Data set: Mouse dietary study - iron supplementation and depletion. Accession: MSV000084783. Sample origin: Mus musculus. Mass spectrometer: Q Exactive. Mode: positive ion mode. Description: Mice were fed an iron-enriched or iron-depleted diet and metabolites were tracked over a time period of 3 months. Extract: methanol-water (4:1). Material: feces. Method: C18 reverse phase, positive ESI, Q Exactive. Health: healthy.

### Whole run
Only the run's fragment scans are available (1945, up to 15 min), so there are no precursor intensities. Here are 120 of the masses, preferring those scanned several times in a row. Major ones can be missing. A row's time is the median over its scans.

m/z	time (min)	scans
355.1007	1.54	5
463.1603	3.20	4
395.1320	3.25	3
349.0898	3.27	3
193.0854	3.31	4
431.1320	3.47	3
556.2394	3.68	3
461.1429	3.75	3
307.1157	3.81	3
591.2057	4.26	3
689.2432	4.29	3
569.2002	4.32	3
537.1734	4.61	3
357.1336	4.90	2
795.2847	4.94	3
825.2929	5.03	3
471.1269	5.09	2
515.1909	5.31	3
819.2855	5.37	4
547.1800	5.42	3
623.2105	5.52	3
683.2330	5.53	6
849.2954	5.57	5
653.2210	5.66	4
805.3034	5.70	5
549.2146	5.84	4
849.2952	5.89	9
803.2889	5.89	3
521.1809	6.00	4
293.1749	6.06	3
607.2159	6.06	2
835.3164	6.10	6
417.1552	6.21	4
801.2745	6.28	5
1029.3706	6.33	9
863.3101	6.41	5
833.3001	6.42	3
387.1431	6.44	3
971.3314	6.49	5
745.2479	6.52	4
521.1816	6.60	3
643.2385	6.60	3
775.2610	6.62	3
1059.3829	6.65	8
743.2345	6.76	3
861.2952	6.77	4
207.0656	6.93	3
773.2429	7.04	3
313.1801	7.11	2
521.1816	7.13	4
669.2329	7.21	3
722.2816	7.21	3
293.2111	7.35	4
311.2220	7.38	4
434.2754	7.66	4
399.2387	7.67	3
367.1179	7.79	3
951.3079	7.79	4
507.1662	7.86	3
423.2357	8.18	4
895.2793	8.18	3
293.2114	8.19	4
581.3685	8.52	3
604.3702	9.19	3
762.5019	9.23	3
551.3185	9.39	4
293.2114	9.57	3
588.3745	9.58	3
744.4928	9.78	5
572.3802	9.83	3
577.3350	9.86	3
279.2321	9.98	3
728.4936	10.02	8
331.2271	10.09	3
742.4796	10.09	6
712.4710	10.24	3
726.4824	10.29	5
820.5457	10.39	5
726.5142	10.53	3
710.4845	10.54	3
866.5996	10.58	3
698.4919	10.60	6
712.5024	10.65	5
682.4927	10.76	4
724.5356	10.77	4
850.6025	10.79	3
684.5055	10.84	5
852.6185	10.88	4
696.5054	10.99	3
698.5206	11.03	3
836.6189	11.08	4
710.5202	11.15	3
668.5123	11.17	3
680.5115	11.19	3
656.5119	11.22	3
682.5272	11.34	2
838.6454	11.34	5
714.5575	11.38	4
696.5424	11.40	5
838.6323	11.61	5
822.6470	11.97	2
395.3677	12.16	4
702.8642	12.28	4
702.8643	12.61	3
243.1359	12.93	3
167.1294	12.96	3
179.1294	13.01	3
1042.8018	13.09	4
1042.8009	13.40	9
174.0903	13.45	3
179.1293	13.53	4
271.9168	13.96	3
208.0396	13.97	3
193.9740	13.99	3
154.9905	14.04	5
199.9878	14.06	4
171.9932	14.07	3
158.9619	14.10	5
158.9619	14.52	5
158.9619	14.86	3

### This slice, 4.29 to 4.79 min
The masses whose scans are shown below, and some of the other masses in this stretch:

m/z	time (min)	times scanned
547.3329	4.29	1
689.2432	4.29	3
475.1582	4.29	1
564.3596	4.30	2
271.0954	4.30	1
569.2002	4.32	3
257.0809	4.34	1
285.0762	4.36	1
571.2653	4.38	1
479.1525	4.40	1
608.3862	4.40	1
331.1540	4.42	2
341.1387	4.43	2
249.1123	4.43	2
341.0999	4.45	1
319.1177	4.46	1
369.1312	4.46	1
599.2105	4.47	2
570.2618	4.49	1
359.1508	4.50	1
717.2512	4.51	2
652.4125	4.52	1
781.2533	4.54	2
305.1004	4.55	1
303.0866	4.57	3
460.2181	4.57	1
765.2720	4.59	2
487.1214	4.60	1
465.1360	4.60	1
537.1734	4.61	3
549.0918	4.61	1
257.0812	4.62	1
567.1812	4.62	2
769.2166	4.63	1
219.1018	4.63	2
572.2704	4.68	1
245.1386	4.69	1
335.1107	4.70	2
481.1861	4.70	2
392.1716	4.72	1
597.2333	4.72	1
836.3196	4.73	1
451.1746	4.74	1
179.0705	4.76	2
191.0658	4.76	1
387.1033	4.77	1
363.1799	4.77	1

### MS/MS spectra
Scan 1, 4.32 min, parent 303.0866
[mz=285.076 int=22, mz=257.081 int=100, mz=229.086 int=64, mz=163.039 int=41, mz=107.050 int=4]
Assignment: Ion C16H15O6+, likely [M+H]+ of C16H14O6; structure open. (p = 0.99).
Fragment ions:
- 107.050 C7H7O+ (loss of C9H8O5)
- 163.039 C9H7O3+ (loss of C7H8O3)
- 229.086 C14H13O3+ (loss of C2H2O3)
- 257.081 C15H13O4+ (loss of CH2O2)
- 285.076 C16H13O5+ (loss of H2O)

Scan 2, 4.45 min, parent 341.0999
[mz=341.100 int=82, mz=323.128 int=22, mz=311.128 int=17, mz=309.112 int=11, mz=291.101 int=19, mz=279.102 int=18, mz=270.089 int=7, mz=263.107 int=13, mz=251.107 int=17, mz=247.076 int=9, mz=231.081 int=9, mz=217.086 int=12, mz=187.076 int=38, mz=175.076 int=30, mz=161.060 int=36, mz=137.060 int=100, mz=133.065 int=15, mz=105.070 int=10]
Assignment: Ion C17H18NaO6+, likely [M+Na]+ of C17H18O6; structure open. This ion alone may not settle the call. (p = 0.93).
Fragment ions:
- 105.070 C8H9+
- 133.065 C9H9O+
- 137.060 C8H9O2+
- 161.060 C10H9O2+ (loss of C7H9NaO4)
- 175.076 C11H11O2+ (loss of C6H7NaO4)
- 187.076 C12H11O2+ (loss of C5H7NaO4)
- 217.086 C13H13O3+ (loss of C4H5NaO3)
- 247.076 C17H11O2+
- 341.100 C17H18NaO6+ (precursor)

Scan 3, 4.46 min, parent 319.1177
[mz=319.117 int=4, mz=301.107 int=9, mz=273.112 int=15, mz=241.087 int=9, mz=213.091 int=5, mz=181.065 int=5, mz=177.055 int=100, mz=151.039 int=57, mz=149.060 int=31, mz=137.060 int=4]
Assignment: Comes out with scan 2, and the two masses fit one molecule, C17H18O6, as [M+Na]+ there and [M+H]+ here. The ion is then C17H19O6+.
Fragment ions:
- 149.060 C9H9O2+ (loss of C8H10O4)
- 151.039 C8H7O3+ (loss of C9H12O3)
- 177.055 C10H9O3+ (loss of C7H10O3)
- 181.065 C13H9O+ (loss of C4H10O5)
- 213.091 C14H13O2+ (loss of C3H6O4)
- 241.087 C15H13O3+ (loss of C2H6O3)
- 273.112 C16H17O4+ (loss of CH2O2)
- 301.107 C17H17O5+ (loss of H2O)
- 319.117 C17H19O6+ (precursor)
Candidates for C17H18O6 [M+H]+, with the chance of each:
- 41% COc1cc(C(=O)C(CO)c2ccc(O)c(OC)c2)ccc1O
- 18% Erone, COc1cc(C(=O)C(CO)Oc2ccccc2OC)ccc1O
- 7% COc1ccc(C(=O)C(O)Cc2ccc(O)c(OC)c2)c(O)c1
- 4% COc1ccc(O)c(C(=O)C(CO)c2ccc(OC)c(O)c2)c1
- 30% other

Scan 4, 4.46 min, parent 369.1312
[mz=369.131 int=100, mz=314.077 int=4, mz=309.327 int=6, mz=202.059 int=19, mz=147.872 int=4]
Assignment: Tentative composition C19H22NaO6+.

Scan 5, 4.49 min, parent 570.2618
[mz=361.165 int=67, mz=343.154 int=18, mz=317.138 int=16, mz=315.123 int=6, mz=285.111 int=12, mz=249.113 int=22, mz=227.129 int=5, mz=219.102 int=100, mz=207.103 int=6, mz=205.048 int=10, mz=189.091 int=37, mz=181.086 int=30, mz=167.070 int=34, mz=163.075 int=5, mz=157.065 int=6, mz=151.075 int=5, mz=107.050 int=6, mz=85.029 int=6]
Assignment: By mass alone: 157.065 C11H9O+, 85.029 C4H5O2+. No formula scored well. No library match.

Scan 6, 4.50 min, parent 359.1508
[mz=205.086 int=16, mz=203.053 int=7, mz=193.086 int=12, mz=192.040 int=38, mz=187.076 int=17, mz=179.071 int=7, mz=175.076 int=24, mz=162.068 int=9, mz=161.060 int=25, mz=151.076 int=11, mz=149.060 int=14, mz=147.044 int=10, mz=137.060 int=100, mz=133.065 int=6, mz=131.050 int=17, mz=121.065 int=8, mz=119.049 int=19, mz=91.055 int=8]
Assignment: Tentatively COc1cc(C(O)C(CO)Oc2ccc(C=CCO)cc2OC)ccc1O (C20H24O7, [M+H-H2O]+). (p = 0.58).
Fragment ions:
- 91.055 C7H7+
- 119.049 C8H7O+
- 121.065 C8H9O+
- 131.050 C9H7O+
- 133.065 C9H9O+
- 137.060 C8H9O2+
- 147.044 C9H7O2+
- 149.060 C9H9O2+
- 151.076 C9H11O2+
- 161.060 C10H9O2+ (loss of C10H14O4)
- 175.076 C11H11O2+ (loss of C9H12O4)
- 179.071 C10H11O3+ (loss of C10H12O3)
- 187.076 C12H11O2+ (loss of C8H12O4)
- 193.086 C11H13O3+ (loss of C9H10O3)
- 205.086 C12H13O3+ (loss of C8H10O3)
Candidates for C20H24O7 [M+H-H2O]+, with the chance of each:
- 58% COc1cc(C(O)C(CO)Oc2ccc(C=CCO)cc2OC)ccc1O
- 42% other

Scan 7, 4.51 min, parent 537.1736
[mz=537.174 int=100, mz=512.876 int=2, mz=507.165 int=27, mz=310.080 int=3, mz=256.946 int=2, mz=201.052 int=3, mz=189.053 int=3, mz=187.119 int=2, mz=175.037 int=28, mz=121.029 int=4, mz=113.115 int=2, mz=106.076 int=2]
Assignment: Ion C27H30NaO10+, likely [M+Na]+ of C27H30O10; structure open. (p = 0.82).
Fragment ions:
- 121.029 C7H5O2+
- 175.037 C8H8NaO3+
- 189.053 C9H10NaO3+
- 507.165 C26H28NaO9+ (loss of CH2O)
- 537.174 C27H30NaO10+ (precursor)
Candidates for C27H30O10 [M+Na]+, with the chance of each:
- 22% COc1cc(C(CO)C(=O)c2ccc(OC(CO)C(O)c3ccc(O)c(OC)c3)c(OC)c2)ccc1O
- 78% other

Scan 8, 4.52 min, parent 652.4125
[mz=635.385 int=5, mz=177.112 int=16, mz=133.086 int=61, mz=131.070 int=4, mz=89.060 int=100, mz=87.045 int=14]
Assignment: Tentative: HO-PEG14-OH (C28H58O15, [M+NH4]+), OCCOCCOCCOCCOCCOCCOCCOCCOCCOCCOCCOCCOCCOCCO, or a close isomer.
Fragment ions:
- 87.045 C4H7O2+
- 89.060 C4H9O2+
- 131.070 C6H11O3+
- 133.086 C6H13O3+
- 177.112 C8H17O4+

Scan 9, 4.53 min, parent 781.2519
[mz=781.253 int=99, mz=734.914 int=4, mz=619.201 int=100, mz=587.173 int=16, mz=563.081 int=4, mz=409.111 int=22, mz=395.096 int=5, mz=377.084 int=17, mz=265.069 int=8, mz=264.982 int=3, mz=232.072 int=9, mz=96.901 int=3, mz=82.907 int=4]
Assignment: [M+Na]+ of C34H46O19; a weak lead is (not validated), CC=C1C(OC2OC(CO)C(O)C(O)C2O)OC=C(C(=O)OC)C1CC(=O)OCC1OC(Oc2c(OC)cc(C=CCO)cc2OC)C(O)C(O)C1O or something close to it. (p = 0.52).
Fragment ions:
- 265.069 C11H14NaO6+
- 395.096 C16H20NaO10+
- 409.111 C17H22NaO10+
- 619.201 C28H36NaO14+ (loss of C6H10O5)
- 781.253 C34H46NaO19+ (precursor)

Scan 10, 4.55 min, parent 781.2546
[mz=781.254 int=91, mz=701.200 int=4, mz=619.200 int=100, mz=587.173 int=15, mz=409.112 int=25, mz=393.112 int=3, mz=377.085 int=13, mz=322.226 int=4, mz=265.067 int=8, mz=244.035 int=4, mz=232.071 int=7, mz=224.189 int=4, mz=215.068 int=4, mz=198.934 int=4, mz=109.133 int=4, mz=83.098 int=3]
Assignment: [M+Na]+ of C34H46O19; a weak lead is (not validated), CC=C1C(OC2OC(CO)C(O)C(O)C2O)OC=C(C(=O)OC)C1CC(=O)OCC1OC(Oc2c(OC)cc(C=CCO)cc2OC)C(O)C(O)C1O or something close to it. (p = 0.51).
Fragment ions:
- 377.085 C16H18NaO9+
- 409.112 C17H22NaO10+
- 619.200 C28H36NaO14+ (loss of C6H10O5)
- 781.254 C34H46NaO19+ (precursor)

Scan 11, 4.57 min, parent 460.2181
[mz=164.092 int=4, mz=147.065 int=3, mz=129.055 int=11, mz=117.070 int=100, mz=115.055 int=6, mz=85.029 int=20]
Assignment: [M+NH4]+ of C21H30O10; a weak lead is CC1OC(OCC2OC(OCC=Cc3ccccc3)C(O)C(O)C2O)C(O)C(O)C1O or something close to it. (p = 0.51). Likely class: Fatty Acyls.
Fragment ions:
- 85.029 C4H5O2+
- 115.055 C9H7+
- 117.070 C9H9+
- 129.055 C6H9O3+
Candidates for C21H30O10 [M+NH4]+, with the chance of each:
- 33% CC1OC(OCC2OC(OCC=Cc3ccccc3)C(O)C(O)C2O)C(O)C(O)C1O
- 67% other

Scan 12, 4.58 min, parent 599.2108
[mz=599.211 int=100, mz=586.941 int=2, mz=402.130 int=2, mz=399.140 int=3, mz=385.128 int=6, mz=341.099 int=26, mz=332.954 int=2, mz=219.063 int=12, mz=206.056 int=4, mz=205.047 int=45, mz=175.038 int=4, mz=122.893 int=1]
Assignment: No formula scored well. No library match.

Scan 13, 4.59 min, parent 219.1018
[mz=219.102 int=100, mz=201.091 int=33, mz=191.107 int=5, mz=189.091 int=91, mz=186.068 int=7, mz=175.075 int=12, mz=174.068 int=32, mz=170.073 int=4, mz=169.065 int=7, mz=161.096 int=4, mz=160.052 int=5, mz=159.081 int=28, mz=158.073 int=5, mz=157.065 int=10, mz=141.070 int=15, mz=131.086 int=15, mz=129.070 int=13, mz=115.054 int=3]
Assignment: Composition C13H15O3+; not identified further. (p = 1.00).
Fragment ions:
- 129.070 C10H9+ (loss of C3H6O3)
- 131.086 C10H11+ (loss of C3H4O3)
- 141.070 C11H9+ (loss of C2H6O3)
- 157.065 C11H9O+ (loss of C2H6O2)
- 159.081 C11H11O+ (loss of C2H4O2)
- 161.096 C11H13O+ (loss of C2H2O2)
- 169.065 C12H9O+
- 174.068 C11H10O2+•
- 175.075 C11H11O2+ (loss of C2H4O)
- 189.091 C12H13O2+ (loss of CH2O)
- 191.107 C12H15O2+ (loss of CO)
- 201.091 C13H13O2+ (loss of H2O)
- 219.102 C13H15O3+ (precursor)

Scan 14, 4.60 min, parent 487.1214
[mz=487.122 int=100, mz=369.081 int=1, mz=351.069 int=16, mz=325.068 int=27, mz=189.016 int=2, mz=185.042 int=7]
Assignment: [M+Na]+ of C22H24O11; a weak lead is COc1cc(OC2OC(CO)C(O)C(O)C2O)c2c(c1)OC(c1ccc(O)cc1)C(O)C2=O or something close to it. (p = 0.51). Likely class: Flavonoids.
Fragment ions:
- 185.042 C6H10NaO5+
- 189.016 C8H6NaO4+
- 325.068 C16H14NaO6+ (loss of C6H10O5)
- 351.069 C14H16NaO9+ (loss of C8H8O2)
- 487.122 C22H24NaO11+ (precursor)

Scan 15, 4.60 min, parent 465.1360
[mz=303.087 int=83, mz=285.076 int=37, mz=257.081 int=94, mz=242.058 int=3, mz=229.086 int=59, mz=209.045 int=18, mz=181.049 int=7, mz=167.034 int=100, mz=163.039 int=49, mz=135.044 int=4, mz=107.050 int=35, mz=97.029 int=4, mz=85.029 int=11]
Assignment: By mass alone: 107.050 C7H7O+, 85.029 C4H5O2+. No formula scored well. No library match.

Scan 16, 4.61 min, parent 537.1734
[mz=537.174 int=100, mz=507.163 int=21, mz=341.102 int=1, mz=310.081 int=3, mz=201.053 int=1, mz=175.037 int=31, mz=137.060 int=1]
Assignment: Ion C27H30NaO10+, likely [M+Na]+ of C27H30O10; structure open. (p = 0.85).
Fragment ions:
- 137.060 C8H9O2+
- 175.037 C8H8NaO3+
- 201.053 C10H10NaO3+
- 341.102 C17H18NaO6+ (loss of C10H12O4)
- 507.163 C26H28NaO9+ (loss of CH2O)
- 537.174 C27H30NaO10+ (precursor)
Candidates for C27H30O10 [M+Na]+, with the chance of each:
- 23% COc1cc(C(CO)C(=O)c2ccc(OC(CO)C(O)c3ccc(O)c(OC)c3)c(OC)c2)ccc1O
- 77% other

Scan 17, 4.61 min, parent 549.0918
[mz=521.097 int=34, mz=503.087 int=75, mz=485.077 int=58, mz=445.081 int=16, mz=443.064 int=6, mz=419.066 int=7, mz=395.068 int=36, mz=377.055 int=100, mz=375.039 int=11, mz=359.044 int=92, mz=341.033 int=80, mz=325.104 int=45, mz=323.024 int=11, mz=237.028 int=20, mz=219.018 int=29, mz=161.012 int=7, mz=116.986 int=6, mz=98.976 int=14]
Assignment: Neutral losses: CO to 521.097, CH2O2 to 503.087, CH2O2 + H2O to 485.077. No formula scored well. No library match.

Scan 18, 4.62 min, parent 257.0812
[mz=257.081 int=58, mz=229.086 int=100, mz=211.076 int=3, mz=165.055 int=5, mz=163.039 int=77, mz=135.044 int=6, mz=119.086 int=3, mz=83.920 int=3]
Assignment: Composition C15H13O4+; not identified further. (p = 1.00).
Fragment ions:
- 135.044 C8H7O2+ (loss of C7H6O2)
- 163.039 C9H7O3+ (loss of C6H6O)
- 165.055 C9H9O3+ (loss of C6H4O)
- 229.086 C14H13O3+ (loss of CO)
- 257.081 C15H13O4+ (precursor)

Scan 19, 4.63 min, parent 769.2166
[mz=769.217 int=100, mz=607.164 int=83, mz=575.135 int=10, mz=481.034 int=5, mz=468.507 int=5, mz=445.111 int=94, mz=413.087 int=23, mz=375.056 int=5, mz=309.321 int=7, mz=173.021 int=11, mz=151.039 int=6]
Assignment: Ion C32H42NaO20+, likely [M+Na]+ of C32H42O20; structure open. (p = 0.94). Likely class: Tannins.
Fragment ions:
- 151.039 C8H7O3+
- 173.021 C8H6NaO3+
- 375.056 C12H16NaO12+
- 445.111 C20H22NaO10+
- 481.034 C12H17O20+
- 607.164 C26H32NaO15+ (loss of C6H10O5)
- 769.217 C32H42NaO20+ (precursor)
Candidates for C32H42O20 [M+Na]+, with the chance of each:
- 18% COC(=O)CC1C(C(=O)OC)=COC(OC2OC(CO)C(O)C(O)C2O)C1=CCOC(=O)c1ccc(OC2OC(CO)C(O)C(O)C2O)c(OC)c1 (in silico)
- 82% other

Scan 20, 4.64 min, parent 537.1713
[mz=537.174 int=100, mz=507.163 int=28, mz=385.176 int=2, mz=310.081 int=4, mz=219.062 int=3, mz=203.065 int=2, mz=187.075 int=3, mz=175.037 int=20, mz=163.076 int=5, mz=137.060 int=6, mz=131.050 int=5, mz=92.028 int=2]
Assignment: Ion C27H30NaO10+, likely [M+Na]+ of C27H30O10; structure open. (p = 0.84).
Fragment ions:
- 131.050 C9H7O+
- 137.060 C8H9O2+
- 163.076 C10H11O2+
- 175.037 C8H8NaO3+
- 507.163 C26H28NaO9+ (loss of CH2O)
- 537.174 C27H30NaO10+ (precursor)
Candidates for C27H30O10 [M+Na]+, with the chance of each:
- 42% COc1cc(C(CO)C(=O)c2ccc(OC(CO)C(O)c3ccc(O)c(OC)c3)c(OC)c2)ccc1O
- 58% other

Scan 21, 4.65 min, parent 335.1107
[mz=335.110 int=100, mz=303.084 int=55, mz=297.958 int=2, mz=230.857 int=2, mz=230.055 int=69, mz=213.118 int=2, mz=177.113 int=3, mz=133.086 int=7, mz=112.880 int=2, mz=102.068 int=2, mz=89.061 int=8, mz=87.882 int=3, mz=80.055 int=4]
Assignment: Tentative composition C15H20NaO7+. (p = 0.84).
Fragment ions:
- 89.061 C4H9O2+
- 133.086 C6H13O3+
- 230.055 C11H11NaO4+•
- 303.084 C14H16NaO6+ (loss of CH4O)
- 335.110 C15H20NaO7+ (precursor)

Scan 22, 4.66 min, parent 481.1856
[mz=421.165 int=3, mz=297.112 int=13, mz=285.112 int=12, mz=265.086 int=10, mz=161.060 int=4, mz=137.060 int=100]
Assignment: Tentative composition C27H29O8+. (p = 0.86).
Fragment ions:
- 137.060 C8H9O2+
- 265.086 C17H13O3+
- 285.112 C17H17O4+ (loss of C10H12O4)
- 297.112 C18H17O4+ (loss of C9H12O4)

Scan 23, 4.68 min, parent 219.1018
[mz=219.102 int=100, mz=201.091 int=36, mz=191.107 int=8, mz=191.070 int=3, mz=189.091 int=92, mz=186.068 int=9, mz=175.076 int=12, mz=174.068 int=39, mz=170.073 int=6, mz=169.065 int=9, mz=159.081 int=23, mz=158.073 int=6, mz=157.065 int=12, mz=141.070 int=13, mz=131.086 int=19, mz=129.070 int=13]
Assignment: Composition C13H15O3+; not identified further. (p = 1.00).
Fragment ions:
- 129.070 C10H9+ (loss of C3H6O3)
- 131.086 C10H11+ (loss of C3H4O3)
- 141.070 C11H9+ (loss of C2H6O3)
- 157.065 C11H9O+ (loss of C2H6O2)
- 159.081 C11H11O+ (loss of C2H4O2)
- 169.065 C12H9O+
- 174.068 C11H10O2+•
- 175.076 C11H11O2+ (loss of C2H4O)
- 189.091 C12H13O2+ (loss of CH2O)
- 191.107 C12H15O2+ (loss of CO)
- 201.091 C13H13O2+ (loss of H2O)
- 219.102 C13H15O3+ (precursor)

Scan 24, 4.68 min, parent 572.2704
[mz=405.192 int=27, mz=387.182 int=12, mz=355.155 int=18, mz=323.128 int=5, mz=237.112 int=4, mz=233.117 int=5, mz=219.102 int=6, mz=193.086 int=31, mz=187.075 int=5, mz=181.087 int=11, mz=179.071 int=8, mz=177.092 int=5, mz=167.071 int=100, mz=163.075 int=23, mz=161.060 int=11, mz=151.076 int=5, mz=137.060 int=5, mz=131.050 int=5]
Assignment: [M+NH4]+ of C27H38O12; a weak lead is Ssioriside, COc1cc(CC(CO)C(COC2OCC(O)C(O)C2O)Cc2cc(OC)c(O)c(OC)c2)cc(OC)c1O or something close to it. (p = 0.69). Likely class: Lignan glycosides.
Fragment ions:
- 131.050 C9H7O+
- 137.060 C8H9O2+
- 151.076 C9H11O2+
- 161.060 C10H9O2+
- 163.075 C10H11O2+
- 167.071 C9H11O3+
- 177.092 C11H13O2+
- 179.071 C10H11O3+
- 181.087 C10H13O3+
- 187.075 C12H11O2+
- 193.086 C11H13O3+
- 219.102 C13H15O3+
- 233.117 C14H17O3+
- 405.192 C22H29O7+ (loss of C5H13NO5)

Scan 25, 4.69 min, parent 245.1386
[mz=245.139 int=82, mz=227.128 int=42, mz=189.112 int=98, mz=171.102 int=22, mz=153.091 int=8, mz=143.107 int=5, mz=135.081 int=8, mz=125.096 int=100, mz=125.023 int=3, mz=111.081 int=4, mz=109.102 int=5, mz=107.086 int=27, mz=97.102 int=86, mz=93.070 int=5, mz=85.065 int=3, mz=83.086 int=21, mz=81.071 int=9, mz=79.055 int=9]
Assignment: Composition C12H21O5+; not identified further. (p = 0.99).
Fragment ions:
- 79.055 C6H7+ (loss of C6H14O5)
- 81.071 C6H9+ (loss of C6H12O5)
- 83.086 C6H11+ (loss of C6H10O5)
- 93.070 C7H9+ (loss of C5H12O5)
- 97.102 C7H13+ (loss of C5H8O5)
- 107.086 C8H11+ (loss of C4H10O5)
- 109.102 C8H13+ (loss of C4H8O5)
- 111.081 C7H11O+ (loss of C5H10O4)
- 125.096 C8H13O+ (loss of C4H8O4)
- 135.081 C9H11O+
- 143.107 C8H15O2+ (loss of C4H6O3)
- 153.091 C9H13O2+ (loss of C3H8O3)
- 171.102 C9H15O3+ (loss of C3H6O2)
- 189.112 C9H17O4+ (loss of C3H4O)
- 227.128 C12H19O4+ (loss of H2O)
- 245.139 C12H21O5+ (precursor)

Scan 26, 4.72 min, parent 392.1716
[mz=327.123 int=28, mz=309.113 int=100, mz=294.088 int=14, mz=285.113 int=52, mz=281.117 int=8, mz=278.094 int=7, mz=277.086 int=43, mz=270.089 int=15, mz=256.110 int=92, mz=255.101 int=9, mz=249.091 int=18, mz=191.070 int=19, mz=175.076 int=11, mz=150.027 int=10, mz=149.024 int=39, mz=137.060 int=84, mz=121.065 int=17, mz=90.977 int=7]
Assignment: Ion C20H26NO7+, likely [M+NH4]+ of C20H22O7; structure open. (p = 0.94).
Fragment ions:
- 121.065 C8H9O+
- 137.060 C8H9O2+
- 149.024 C8H5O3+
- 175.076 C11H11O2+
- 191.070 C11H11O3+
- 249.091 C17H13O2+
- 256.110 C16H16O3+•
- 270.089 C16H14O4+•
- 277.086 C18H13O3+
- 285.113 C17H17O4+ (loss of C3H9NO3)
- 309.113 C19H17O4+

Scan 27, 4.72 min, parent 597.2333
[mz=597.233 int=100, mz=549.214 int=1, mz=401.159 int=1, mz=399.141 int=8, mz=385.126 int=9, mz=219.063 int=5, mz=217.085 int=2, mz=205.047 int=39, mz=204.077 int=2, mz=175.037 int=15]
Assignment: Ion C30H38NaO11+, likely [M+Na]+ of C30H38O11; structure open. (p = 0.93). Likely class: Dibenzylbutane lignans.
Fragment ions:
- 175.037 C8H8NaO3+
- 205.047 C9H10NaO4+
- 217.085 C11H14NaO3+
- 219.063 C10H12NaO4+
- 399.141 C20H24NaO7+ (loss of C10H14O4)
- 597.233 C30H38NaO11+ (precursor)

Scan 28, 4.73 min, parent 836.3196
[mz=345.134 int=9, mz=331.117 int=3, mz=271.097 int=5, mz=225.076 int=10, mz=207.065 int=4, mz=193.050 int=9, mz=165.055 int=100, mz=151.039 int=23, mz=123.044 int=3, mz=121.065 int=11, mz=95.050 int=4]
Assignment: Ion C36H54NO21+, likely [M+NH4]+ of C36H50O21; structure open. (p = 0.97). Likely class: Prenol lipids.
Fragment ions:
- 95.050 C6H7O+
- 121.065 C8H9O+
- 151.039 C8H7O3+
- 165.055 C9H9O3+
- 193.050 C10H9O4+
- 207.065 C11H11O4+
- 225.076 C11H13O5+
- 271.097 C16H15O4+
- 345.134 C19H21O6+

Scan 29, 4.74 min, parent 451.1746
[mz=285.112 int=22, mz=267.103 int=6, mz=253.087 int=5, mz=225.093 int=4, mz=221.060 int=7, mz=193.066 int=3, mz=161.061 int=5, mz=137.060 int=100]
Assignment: Ion C26H27O7+, likely [M+H]+ of C26H26O7; structure open. (p = 0.85).
Fragment ions:
- 137.060 C8H9O2+
- 161.061 C10H9O2+
- 221.060 C15H9O2+
- 225.093 C15H13O2+
- 253.087 C16H13O3+ (loss of C10H14O4)
- 267.103 C17H15O3+ (loss of C9H12O4)
Candidates for C26H26O7 [M+H]+, with the chance of each:
- 50% COc1cc(C2Oc3cc(OCCO)c4c(c3CC2O)CCc2cc(O)ccc2-4)ccc1O
- 50% other

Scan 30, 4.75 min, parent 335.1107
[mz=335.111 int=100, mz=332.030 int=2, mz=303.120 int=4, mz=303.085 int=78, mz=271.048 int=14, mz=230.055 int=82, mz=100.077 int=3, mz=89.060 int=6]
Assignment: Tentative composition C15H20NaO7+. (p = 0.84).
Fragment ions:
- 89.060 C4H9O2+
- 230.055 C11H11NaO4+•
- 303.085 C14H16NaO6+ (loss of CH4O)
- 335.111 C15H20NaO7+ (precursor)

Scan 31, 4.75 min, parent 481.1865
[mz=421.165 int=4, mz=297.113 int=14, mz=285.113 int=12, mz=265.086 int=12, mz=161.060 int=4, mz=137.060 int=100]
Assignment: Tentative composition C27H29O8+. (p = 0.86).
Fragment ions:
- 137.060 C8H9O2+
- 265.086 C17H13O3+
- 285.113 C17H17O4+ (loss of C10H12O4)
- 297.113 C18H17O4+ (loss of C9H12O4)
- 421.165 C25H25O6+ (loss of C2H4O2)

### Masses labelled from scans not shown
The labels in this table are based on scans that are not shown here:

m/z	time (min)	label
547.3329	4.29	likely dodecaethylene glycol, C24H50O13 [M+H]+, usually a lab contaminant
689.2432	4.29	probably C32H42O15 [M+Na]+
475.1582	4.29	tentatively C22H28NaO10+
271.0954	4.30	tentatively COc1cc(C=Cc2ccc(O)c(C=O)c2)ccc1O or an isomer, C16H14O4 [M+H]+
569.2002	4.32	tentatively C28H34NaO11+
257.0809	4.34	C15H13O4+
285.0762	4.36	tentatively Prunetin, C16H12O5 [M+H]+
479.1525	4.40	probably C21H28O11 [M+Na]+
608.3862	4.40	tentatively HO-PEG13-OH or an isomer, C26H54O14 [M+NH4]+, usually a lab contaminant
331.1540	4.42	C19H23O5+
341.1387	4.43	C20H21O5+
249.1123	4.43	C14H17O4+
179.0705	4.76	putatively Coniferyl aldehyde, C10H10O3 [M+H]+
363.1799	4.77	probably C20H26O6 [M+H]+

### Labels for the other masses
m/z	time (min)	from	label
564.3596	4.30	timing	probably [M+NH4]+ of the molecule that gives 547.3329 (likely dodecaethylene glycol), usually a lab contaminant
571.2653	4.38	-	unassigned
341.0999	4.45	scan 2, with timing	probably [M+Na]+ of the molecule that gives 319.1177 (C17H18O6)
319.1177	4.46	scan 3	probably C17H18O6 [M+H]+
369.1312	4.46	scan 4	tentatively C19H22NaO6+
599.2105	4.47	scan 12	unassigned
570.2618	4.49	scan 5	unassigned
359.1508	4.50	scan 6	tentatively COc1cc(C(O)C(CO)Oc2ccc(C=CCO)cc2OC)ccc1O, C20H24O7 [M+H-H2O]+
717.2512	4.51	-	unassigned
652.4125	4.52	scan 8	tentatively HO-PEG14-OH or an isomer, C28H58O15 [M+NH4]+, usually a lab contaminant
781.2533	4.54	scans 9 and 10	tentatively (not validated) or an isomer, C34H46O19 [M+Na]+
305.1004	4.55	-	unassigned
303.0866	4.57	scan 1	probably C16H14O6 [M+H]+
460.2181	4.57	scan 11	tentatively CC1OC(OCC2OC(OCC=Cc3ccccc3)C(O)C(O)C2O)C(O)C(O)C1O or an isomer, C21H30O10 [M+NH4]+
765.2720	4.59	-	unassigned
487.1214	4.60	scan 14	tentatively COc1cc(OC2OC(CO)C(O)C(O)C2O)c2c(c1)OC(c1ccc(O)cc1)C(O)C2=O or an isomer, C22H24O11 [M+Na]+
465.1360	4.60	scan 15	unassigned
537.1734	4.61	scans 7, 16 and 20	probably C27H30O10 [M+Na]+
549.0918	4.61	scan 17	unassigned
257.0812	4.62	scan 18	C15H13O4+
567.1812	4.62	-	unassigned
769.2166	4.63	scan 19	probably C32H42O20 [M+Na]+
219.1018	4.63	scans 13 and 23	C13H15O3+
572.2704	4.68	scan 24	tentatively Ssioriside or an isomer, C27H38O12 [M+NH4]+
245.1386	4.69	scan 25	C12H21O5+
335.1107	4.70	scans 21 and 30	tentatively C15H20NaO7+
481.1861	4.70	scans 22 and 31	tentatively C27H29O8+
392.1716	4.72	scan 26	probably C20H22O7 [M+NH4]+
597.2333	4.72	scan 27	probably C30H38O11 [M+Na]+
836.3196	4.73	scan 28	probably C36H50O21 [M+NH4]+
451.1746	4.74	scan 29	probably C26H26O7 [M+H]+
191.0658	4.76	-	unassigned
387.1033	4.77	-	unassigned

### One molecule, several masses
- At 4.29 min, 2 masses probably come from one molecule, likely dodecaethylene glycol (C24H50O13), usually a lab contaminant: 547.3329 [M+H]+ and 564.3596 [M+NH4]+.
- At 4.46 min, 2 masses probably come from one molecule, C17H18O6: 319.1177 [M+H]+ and 341.0999 [M+Na]+.